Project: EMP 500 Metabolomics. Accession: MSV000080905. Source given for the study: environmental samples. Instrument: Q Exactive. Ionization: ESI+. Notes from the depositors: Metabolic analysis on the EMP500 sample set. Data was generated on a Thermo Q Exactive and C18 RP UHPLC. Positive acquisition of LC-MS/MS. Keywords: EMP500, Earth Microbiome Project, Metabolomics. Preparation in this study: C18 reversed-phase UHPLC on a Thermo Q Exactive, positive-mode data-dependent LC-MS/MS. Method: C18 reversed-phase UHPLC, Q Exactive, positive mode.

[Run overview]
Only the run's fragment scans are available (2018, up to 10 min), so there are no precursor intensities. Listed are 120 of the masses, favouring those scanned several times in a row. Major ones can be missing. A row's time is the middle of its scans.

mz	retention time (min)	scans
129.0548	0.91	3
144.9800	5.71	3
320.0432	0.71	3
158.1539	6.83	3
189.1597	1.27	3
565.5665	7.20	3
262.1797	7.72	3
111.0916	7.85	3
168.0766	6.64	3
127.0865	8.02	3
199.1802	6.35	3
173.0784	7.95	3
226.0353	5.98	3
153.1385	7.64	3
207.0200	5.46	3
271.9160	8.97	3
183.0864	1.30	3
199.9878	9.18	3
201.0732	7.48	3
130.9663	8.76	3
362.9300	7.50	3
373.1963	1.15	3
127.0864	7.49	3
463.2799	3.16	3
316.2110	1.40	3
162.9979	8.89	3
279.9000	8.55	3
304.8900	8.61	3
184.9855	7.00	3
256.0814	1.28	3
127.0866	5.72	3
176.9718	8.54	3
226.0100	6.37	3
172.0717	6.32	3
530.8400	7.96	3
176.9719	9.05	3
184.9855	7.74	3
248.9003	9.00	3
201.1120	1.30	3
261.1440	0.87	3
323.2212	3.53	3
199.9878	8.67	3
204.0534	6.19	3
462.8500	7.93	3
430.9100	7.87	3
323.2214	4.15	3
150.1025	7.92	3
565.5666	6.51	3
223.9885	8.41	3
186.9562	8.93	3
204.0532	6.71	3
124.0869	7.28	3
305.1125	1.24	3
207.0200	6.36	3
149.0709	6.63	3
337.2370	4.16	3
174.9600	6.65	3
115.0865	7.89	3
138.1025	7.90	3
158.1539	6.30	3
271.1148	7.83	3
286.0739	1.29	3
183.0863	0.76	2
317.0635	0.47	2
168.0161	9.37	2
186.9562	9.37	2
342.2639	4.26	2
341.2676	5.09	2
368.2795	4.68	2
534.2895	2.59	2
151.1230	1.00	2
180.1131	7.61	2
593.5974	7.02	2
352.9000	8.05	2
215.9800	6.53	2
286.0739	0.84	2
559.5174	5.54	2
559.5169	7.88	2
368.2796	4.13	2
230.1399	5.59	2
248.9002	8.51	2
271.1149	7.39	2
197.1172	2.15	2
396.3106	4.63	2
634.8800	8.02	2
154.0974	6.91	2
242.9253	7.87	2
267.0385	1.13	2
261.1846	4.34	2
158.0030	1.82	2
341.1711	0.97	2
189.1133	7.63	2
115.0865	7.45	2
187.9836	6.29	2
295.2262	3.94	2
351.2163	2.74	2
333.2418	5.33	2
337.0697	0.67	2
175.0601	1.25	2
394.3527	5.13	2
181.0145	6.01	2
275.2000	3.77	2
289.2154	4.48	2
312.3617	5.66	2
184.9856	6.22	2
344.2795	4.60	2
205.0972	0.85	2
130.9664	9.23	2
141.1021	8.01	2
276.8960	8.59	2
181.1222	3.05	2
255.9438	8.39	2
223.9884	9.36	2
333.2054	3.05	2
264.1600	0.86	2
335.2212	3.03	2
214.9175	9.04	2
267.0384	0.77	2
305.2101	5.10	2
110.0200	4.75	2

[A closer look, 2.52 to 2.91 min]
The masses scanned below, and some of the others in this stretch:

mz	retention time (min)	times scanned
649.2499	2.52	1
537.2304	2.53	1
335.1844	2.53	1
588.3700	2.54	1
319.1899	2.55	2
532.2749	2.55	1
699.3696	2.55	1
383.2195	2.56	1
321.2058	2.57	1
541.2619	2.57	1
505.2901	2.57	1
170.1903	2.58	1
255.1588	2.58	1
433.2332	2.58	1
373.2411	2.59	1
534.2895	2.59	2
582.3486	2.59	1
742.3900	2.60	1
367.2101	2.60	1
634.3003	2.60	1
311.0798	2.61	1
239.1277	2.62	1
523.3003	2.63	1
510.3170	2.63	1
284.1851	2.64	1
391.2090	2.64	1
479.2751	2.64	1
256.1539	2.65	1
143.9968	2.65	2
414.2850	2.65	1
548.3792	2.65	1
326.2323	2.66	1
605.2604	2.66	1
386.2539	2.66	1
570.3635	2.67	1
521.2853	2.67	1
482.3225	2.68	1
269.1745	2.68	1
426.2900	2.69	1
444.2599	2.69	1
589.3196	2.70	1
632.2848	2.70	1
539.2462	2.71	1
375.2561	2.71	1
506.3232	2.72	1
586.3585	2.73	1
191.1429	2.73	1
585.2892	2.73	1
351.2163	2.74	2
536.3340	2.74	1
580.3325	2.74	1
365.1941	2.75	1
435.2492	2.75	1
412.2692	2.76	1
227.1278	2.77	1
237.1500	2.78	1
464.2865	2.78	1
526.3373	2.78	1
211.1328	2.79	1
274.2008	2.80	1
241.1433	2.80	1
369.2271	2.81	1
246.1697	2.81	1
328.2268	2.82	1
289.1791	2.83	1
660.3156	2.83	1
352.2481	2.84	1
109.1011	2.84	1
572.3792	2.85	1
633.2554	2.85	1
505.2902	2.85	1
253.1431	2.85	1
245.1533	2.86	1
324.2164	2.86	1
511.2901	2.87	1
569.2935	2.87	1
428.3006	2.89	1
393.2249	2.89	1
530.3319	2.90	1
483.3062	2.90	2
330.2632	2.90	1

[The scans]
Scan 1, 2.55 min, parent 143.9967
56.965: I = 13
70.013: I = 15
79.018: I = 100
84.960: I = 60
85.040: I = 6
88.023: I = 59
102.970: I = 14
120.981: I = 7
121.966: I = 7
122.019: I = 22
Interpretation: Fragments with one fitting formula: 79.018 C5H3O+.

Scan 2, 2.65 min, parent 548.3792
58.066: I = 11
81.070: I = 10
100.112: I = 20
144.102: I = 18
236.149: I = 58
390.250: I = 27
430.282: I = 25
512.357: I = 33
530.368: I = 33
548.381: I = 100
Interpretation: Assigned product ions: 512.357 C28H50NO7+, 236.149 C10H22NO5+. Ion C28H54NO9+, likely [M+H]+ of C28H53NO9; structure open. Confidence 0.93.

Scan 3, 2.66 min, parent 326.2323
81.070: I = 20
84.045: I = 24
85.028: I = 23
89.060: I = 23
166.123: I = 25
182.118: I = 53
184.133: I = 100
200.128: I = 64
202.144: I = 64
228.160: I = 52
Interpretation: Peaks explained: 202.144 C10H20NO3+, 200.128 C10H18NO3+, 184.133 C10H18NO2+, 182.118 C10H16NO2+. Ion formula C18H32NO4+; adduct and structure open. Confidence 1.00.

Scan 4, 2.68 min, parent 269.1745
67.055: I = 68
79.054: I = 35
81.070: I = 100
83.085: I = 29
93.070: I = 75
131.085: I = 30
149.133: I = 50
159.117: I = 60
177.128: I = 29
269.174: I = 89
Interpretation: Fragment formulas: 159.117 C12H15+, 93.070 C7H9+, 81.070 C6H9+, 67.055 C5H7+. Ion formula C15H25O4+; adduct and structure open. Confidence 1.00.

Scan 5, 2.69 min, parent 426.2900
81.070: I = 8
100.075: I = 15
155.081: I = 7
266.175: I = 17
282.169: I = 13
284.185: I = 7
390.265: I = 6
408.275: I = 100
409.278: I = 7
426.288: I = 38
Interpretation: Fragments with one fitting formula: 81.070 C6H9+.

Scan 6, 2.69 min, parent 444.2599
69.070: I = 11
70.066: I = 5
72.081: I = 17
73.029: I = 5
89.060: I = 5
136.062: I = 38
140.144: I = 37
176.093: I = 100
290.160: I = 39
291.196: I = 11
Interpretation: Fragments with one fitting formula: 140.144 C9H18N+, 89.060 C4H9O2+, 72.081 C4H10N+, 69.070 C5H9+.

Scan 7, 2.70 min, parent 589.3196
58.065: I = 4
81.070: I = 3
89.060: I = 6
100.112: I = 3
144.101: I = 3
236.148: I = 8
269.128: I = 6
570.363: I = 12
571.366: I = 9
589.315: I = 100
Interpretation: Fragments with one fitting formula: 100.112 C6H14N+, 89.060 C4H9O2+, 81.070 C6H9+, 58.065 C3H8N+. Often a marker: 89.060 (polyethylene glycol unit); isomers are possible.

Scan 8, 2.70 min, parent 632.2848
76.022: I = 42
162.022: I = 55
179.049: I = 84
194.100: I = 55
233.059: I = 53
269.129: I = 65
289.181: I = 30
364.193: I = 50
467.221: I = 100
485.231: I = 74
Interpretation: No annotation.

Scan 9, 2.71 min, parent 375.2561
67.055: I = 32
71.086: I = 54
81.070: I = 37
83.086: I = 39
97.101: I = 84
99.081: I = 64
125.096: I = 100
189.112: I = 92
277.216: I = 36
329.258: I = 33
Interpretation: Formula candidates: C20H39O4S+ 0.55. If right, neutral C20H38O4S, [M+H]+. If C20H39O4S+: assigned product ions: 189.112 C9H17O4+, 125.096 C8H13O+, 97.101 C7H13+.

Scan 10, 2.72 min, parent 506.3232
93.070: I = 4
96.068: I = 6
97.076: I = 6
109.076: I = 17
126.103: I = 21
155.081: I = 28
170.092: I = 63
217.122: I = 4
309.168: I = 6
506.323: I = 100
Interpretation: Fragments with one fitting formula: 109.076 C6H9N2+, 97.076 C5H9N2+, 93.070 C7H9+.

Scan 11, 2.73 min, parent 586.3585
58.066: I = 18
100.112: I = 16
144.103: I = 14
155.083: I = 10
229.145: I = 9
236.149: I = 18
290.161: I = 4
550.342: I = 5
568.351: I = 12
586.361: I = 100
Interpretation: Fragments with one fitting formula: 144.103 C7H14NO2+, 100.112 C6H14N+, 58.066 C3H8N+.

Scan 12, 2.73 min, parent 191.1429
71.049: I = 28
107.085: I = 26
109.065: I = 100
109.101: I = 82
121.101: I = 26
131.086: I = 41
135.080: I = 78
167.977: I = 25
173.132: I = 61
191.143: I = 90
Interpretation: Assigned ions: 173.132 C13H17+, 135.080 C9H11O+, 131.086 C10H11+, 109.101 C8H13+, 109.065 C7H9O+, 71.049 C4H7O+. Ion formula C13H19O+; adduct and structure open. Confidence 1.00.
Candidates for C13H18O [M+H]+, with the chance of each: 0.23 4-(2,6,6-trimethylcyclohex-2-en-1-ylidene)but-3-en-2-one, CC(=O)C=C=C1C(C)=CCCC1(C)C; 0.08 4-(6,6-dimethyl-2-bicyclo[3.1.1]hept-2-enyl)but-3-en-2-one, CC(=O)C=CC1=CCC2CC1C2(C)C; 0.69 none of these

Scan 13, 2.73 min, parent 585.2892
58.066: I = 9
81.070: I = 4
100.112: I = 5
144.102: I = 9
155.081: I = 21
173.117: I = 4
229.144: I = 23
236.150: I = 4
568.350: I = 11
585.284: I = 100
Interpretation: Fragments with one fitting formula: 144.102 C7H14NO2+, 100.112 C6H14N+, 81.070 C6H9+, 58.066 C3H8N+.

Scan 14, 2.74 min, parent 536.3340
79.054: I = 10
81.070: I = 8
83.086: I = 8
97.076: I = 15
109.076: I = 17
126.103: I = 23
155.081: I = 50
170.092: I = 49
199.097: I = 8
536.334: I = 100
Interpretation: Fragments with one fitting formula: 109.076 C6H9N2+, 97.076 C5H9N2+, 83.086 C6H11+, 81.070 C6H9+, 79.054 C6H7+.

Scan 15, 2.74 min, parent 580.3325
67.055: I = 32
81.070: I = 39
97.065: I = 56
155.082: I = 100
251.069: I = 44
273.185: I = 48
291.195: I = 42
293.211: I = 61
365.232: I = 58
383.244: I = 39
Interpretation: Ion formula probably C27H50NO12+. This scan alone may not settle the call. Confidence 0.89.

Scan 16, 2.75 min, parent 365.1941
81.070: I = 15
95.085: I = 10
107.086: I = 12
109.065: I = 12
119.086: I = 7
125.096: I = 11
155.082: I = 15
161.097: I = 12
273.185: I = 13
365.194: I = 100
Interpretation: Assigned ions: 273.185 C18H25O2+, 81.070 C6H9+. Ion formula probably C20H29O6+. Confidence 0.87.

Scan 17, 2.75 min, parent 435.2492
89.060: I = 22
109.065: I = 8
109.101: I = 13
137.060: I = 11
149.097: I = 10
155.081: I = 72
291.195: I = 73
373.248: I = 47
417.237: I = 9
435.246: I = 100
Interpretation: Formula candidates: C23H35N2O6+ 0.69. If right, neutral C23H34N2O6, [M+H]+. If C23H35N2O6+: assigned ions: 373.248 C22H33N2O3+, 291.195 C18H27O3+, 155.081 C7H11N2O2+.

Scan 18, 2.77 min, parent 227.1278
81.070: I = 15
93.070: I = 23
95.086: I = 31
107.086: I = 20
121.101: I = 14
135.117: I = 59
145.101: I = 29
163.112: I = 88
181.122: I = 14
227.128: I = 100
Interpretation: Ion C12H19O4+, likely [M+H]+ of C12H18O4; structure open. Confidence 0.91.

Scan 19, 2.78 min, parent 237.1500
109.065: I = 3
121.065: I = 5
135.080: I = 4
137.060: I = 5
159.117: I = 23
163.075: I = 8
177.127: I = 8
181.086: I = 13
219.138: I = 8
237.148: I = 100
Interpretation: Fragments: 219.138 C14H19O2+, 181.086 C10H13O3+, 177.127 C12H17O+, 159.117 C12H15+. Ion C14H21O3+, likely [M+H]+ of C14H20O3; structure open. Confidence 0.90.

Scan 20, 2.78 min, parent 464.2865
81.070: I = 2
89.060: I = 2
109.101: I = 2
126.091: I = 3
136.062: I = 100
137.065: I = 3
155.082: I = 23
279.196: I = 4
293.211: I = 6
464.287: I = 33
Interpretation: Peaks explained: 155.082 C7H11N2O2+, 136.062 C5H6N5+. Ion formula probably C23H38N5O5+. Confidence 0.72.

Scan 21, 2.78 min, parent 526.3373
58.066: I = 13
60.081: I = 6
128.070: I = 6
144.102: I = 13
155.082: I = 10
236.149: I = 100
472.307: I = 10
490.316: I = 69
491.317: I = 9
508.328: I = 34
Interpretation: Fragments: 508.328 C28H46NO7+, 490.316 C28H44NO6+, 236.149 C10H22NO5+, 58.066 C3H8N+. Ion C28H48NO8+, likely [M+H]+ of C28H47NO8; structure open. Confidence 0.86.

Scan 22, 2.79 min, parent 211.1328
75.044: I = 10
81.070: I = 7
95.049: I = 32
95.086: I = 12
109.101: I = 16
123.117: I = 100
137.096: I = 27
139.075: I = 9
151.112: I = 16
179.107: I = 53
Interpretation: Ion formula C12H19O3+; adduct and structure open. Confidence 1.00.

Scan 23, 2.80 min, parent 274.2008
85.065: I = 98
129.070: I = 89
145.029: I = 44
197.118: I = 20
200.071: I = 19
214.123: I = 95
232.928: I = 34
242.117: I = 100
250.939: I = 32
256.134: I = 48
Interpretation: Ion formula probably C14H28NO4+. This scan alone may not settle the call.

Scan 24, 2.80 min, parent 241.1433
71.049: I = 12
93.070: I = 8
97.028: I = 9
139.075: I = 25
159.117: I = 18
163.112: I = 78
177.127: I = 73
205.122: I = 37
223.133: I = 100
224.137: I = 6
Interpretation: Ion formula C13H21O4+; adduct and structure open. Confidence 1.00.

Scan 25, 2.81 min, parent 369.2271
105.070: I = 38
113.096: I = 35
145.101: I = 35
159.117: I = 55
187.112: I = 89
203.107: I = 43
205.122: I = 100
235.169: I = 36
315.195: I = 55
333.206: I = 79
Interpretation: Peaks explained: 333.206 C20H29O4+, 315.195 C20H27O3+, 205.122 C13H17O2+, 187.112 C13H15O+. Ion C20H33O6+, likely [M+H]+ of C20H32O6; structure open. Confidence 0.77.

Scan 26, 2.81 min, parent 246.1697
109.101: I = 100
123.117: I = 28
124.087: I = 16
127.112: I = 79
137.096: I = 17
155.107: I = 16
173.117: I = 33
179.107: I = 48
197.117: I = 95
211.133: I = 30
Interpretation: Peaks explained: 211.133 C12H19O3+, 197.117 C11H17O3+, 179.107 C11H15O2+, 173.117 C9H17O3+, 127.112 C8H15O+, 109.101 C8H13+. Ion C12H24NO4+, likely [M+NH4]+ of C12H20O4; structure open. Confidence 0.98. Class: Keto acids and derivatives.

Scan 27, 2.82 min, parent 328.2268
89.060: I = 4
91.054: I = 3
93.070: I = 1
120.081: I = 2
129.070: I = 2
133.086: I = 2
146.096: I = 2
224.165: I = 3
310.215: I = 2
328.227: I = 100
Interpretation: Fragments: 310.215 C21H28NO+, 224.165 C13H22NO2+, 91.054 C7H7+. Ion formula C21H30NO2+; adduct and structure open. Confidence 1.00.

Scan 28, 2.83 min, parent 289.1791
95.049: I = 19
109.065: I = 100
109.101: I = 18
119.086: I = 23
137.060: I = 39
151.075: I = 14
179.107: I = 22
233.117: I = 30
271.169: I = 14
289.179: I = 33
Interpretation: Assigned ions: 233.117 C14H17O3+, 179.107 C11H15O2+, 137.060 C8H9O2+, 119.086 C9H11+, 109.065 C7H9O+, 95.049 C6H7O+. Ion formula C18H25O3+; adduct and structure open. Confidence 1.00.

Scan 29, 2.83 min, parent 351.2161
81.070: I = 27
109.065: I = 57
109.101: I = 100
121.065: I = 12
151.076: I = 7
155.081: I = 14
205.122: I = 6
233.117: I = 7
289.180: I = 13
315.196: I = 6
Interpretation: Appears at about the same time as scan 25, and together they fit one molecule, C20H32O6, as [M+H]+ there and [M+H-H2O]+ here. So this ion is probably C20H31O5+.

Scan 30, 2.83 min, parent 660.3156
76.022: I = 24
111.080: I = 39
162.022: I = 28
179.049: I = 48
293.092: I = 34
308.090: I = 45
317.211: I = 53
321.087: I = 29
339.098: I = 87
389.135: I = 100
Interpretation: Ion C30H50N3O11S+, likely [M+H]+ of C30H49N3O11S; structure open. Confidence 0.84. Class: Carboxylic acids and derivatives. This scan alone may not settle the call.

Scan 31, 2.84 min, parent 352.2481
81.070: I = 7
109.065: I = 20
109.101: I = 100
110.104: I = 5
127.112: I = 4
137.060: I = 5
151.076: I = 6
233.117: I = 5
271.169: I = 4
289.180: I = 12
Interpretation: Fragments: 289.180 C18H25O3+, 151.076 C9H11O2+, 137.060 C8H9O2+, 109.101 C8H13+, 109.065 C7H9O+, 81.070 C6H9+. Ion C20H34NO4+, likely [M+NH4]+ of C20H30O4; structure open. Confidence 0.96. Class: Prenol lipids.

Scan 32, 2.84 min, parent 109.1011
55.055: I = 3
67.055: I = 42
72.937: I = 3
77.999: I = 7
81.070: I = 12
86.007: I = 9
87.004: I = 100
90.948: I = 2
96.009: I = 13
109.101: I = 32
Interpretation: Neutral losses: C2H4 to 81.070, C3H6 to 67.055. Fragments: 81.070 C6H9+, 67.055 C5H7+. Ion formula C8H13+; adduct and structure open. Some main peaks are unassigned, so the spectrum may be mixed.

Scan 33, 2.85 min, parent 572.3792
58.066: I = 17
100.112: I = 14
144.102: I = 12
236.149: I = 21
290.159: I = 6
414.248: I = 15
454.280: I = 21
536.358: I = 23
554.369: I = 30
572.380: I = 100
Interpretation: Neutral losses: H2O to 554.369, 2 H2O to 536.358. Fragment formulas: 554.369 C30H52NO8+, 536.358 C30H50NO7+, 454.280 C24H40NO7+, 236.149 C10H22NO5+. Ion formula probably C30H54NO9+. Confidence 0.70.

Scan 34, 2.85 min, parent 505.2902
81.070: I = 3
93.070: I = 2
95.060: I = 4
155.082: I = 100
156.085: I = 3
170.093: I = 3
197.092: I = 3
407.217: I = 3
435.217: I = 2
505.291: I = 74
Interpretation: Ion formula probably C27H41N2O7+. Confidence 0.51.

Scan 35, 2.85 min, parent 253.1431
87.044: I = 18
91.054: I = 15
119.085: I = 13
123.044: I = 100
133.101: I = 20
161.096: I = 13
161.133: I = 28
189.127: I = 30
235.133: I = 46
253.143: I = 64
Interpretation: Peaks explained: 235.133 C14H19O3+, 123.044 C7H7O2+. Ion C14H21O4+, likely [M+H]+ of C14H20O4; structure open. Confidence 0.81.

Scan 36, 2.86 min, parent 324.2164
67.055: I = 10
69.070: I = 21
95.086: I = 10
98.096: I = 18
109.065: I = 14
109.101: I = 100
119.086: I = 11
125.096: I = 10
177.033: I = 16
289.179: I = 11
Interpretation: Assigned ions: 119.086 C9H11+, 109.101 C8H13+, 109.065 C7H9O+, 69.070 C5H9+. Ion formula C18H30NO4+; adduct and structure open. Confidence 1.00.

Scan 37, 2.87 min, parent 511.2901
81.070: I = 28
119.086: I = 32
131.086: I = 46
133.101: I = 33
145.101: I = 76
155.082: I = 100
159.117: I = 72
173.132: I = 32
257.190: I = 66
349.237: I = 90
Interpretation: Neutral losses: C6H10O5 to 349.237. Assigned product ions: 349.237 C21H33O4+, 257.190 C18H25O+, 159.117 C12H15+, 145.101 C11H13+, 133.101 C10H13+, 131.086 C10H11+. Ion formula C27H43O9+; adduct and structure open. Confidence 0.99.

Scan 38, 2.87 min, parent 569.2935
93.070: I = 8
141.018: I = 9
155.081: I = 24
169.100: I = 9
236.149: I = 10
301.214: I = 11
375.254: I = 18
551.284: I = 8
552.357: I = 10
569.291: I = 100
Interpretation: Neutral losses: H2O to 551.284. Ion formula probably C27H46NaO11+. This spectrum alone may not be enough to confirm it. Confidence 0.51.

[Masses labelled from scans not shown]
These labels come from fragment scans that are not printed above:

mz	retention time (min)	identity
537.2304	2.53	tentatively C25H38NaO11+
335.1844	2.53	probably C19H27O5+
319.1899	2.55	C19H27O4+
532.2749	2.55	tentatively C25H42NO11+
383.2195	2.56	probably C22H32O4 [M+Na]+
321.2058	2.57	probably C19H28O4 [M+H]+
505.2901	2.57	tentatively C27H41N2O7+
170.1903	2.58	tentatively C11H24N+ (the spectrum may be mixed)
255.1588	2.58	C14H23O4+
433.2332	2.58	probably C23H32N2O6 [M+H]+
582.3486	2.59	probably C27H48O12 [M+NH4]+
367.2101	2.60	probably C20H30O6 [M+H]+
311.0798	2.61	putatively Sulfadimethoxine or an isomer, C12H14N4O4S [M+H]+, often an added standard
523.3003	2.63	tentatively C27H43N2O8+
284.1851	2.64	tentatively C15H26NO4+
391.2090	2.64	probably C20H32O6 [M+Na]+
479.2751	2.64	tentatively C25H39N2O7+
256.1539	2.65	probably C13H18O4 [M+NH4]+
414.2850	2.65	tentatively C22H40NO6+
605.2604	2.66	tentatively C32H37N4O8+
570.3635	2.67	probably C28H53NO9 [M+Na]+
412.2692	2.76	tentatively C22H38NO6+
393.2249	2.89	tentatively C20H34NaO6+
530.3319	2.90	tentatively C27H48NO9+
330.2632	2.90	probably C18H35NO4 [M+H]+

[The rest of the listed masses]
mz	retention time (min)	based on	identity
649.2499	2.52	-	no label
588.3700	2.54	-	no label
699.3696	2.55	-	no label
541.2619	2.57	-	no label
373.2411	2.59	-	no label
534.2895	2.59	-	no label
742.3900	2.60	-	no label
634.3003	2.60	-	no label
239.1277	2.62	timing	probably [M+H]+ of the molecule that gives 256.1539 (C13H18O4)
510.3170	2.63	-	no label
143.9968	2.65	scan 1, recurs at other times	no label (perhaps background, or a peak's tail)
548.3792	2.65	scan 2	probably C28H53NO9 [M+H]+
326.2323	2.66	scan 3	C18H32NO4+
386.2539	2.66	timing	probably [M+NH4]+ of the molecule that gives 391.2090 (C20H32O6)
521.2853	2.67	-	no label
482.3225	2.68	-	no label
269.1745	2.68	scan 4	C15H25O4+
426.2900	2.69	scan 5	no label
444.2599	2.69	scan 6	no label
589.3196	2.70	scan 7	no label
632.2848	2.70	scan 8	no label
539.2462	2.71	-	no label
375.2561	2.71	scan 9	no label
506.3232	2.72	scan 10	no label
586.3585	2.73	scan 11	no label
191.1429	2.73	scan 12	C13H19O+
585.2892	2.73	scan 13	no label
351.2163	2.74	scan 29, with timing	probably [M+H-H2O]+ of the molecule that gives 369.2271 (C20H32O6)
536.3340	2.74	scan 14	no label
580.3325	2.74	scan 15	tentatively C27H50NO12+
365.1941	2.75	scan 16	tentatively C20H29O6+
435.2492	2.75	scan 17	no label
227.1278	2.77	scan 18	probably C12H18O4 [M+H]+
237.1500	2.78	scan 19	probably C14H20O3 [M+H]+
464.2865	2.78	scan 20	tentatively C23H38N5O5+
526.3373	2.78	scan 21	probably C28H47NO8 [M+H]+
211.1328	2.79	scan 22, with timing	probably [M+H-H2O]+ of the molecule that gives 246.1697 (C12H20O4)
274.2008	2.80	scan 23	tentatively C14H28NO4+
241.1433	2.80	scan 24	C13H21O4+
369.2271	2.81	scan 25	probably C20H32O6 [M+H]+
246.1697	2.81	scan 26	probably C12H20O4 [M+NH4]+
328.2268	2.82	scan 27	C21H30NO2+
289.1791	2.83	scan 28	C18H25O3+
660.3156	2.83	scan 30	probably C30H49N3O11S [M+H]+
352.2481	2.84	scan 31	probably C20H30O4 [M+NH4]+
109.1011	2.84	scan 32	probably C8H13+ (the spectrum may be mixed)
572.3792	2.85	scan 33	tentatively C30H54NO9+
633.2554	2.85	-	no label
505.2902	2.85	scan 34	tentatively C27H41N2O7+
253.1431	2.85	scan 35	probably C14H20O4 [M+H]+
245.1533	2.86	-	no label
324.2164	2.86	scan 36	C18H30NO4+
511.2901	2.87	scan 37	C27H43O9+
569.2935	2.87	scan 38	tentatively C27H46NaO11+
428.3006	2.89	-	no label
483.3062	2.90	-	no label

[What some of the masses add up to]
- At 2.64 min, 2 masses probably come from one molecule, C20H32O6: 391.2090 [M+Na]+ and 386.2539 [M+NH4]+.
- At 2.65 min, 2 masses probably come from one molecule, C13H18O4: 256.1539 [M+NH4]+ and 239.1277 [M+H]+.
- At 2.81 min, 2 masses probably come from one molecule, C20H32O6: 369.2271 [M+H]+ and 351.2163 [M+H-H2O]+.
- At 2.81 min, 2 masses probably come from one molecule, C12H20O4: 246.1697 [M+NH4]+ and 211.1328 [M+H-H2O]+.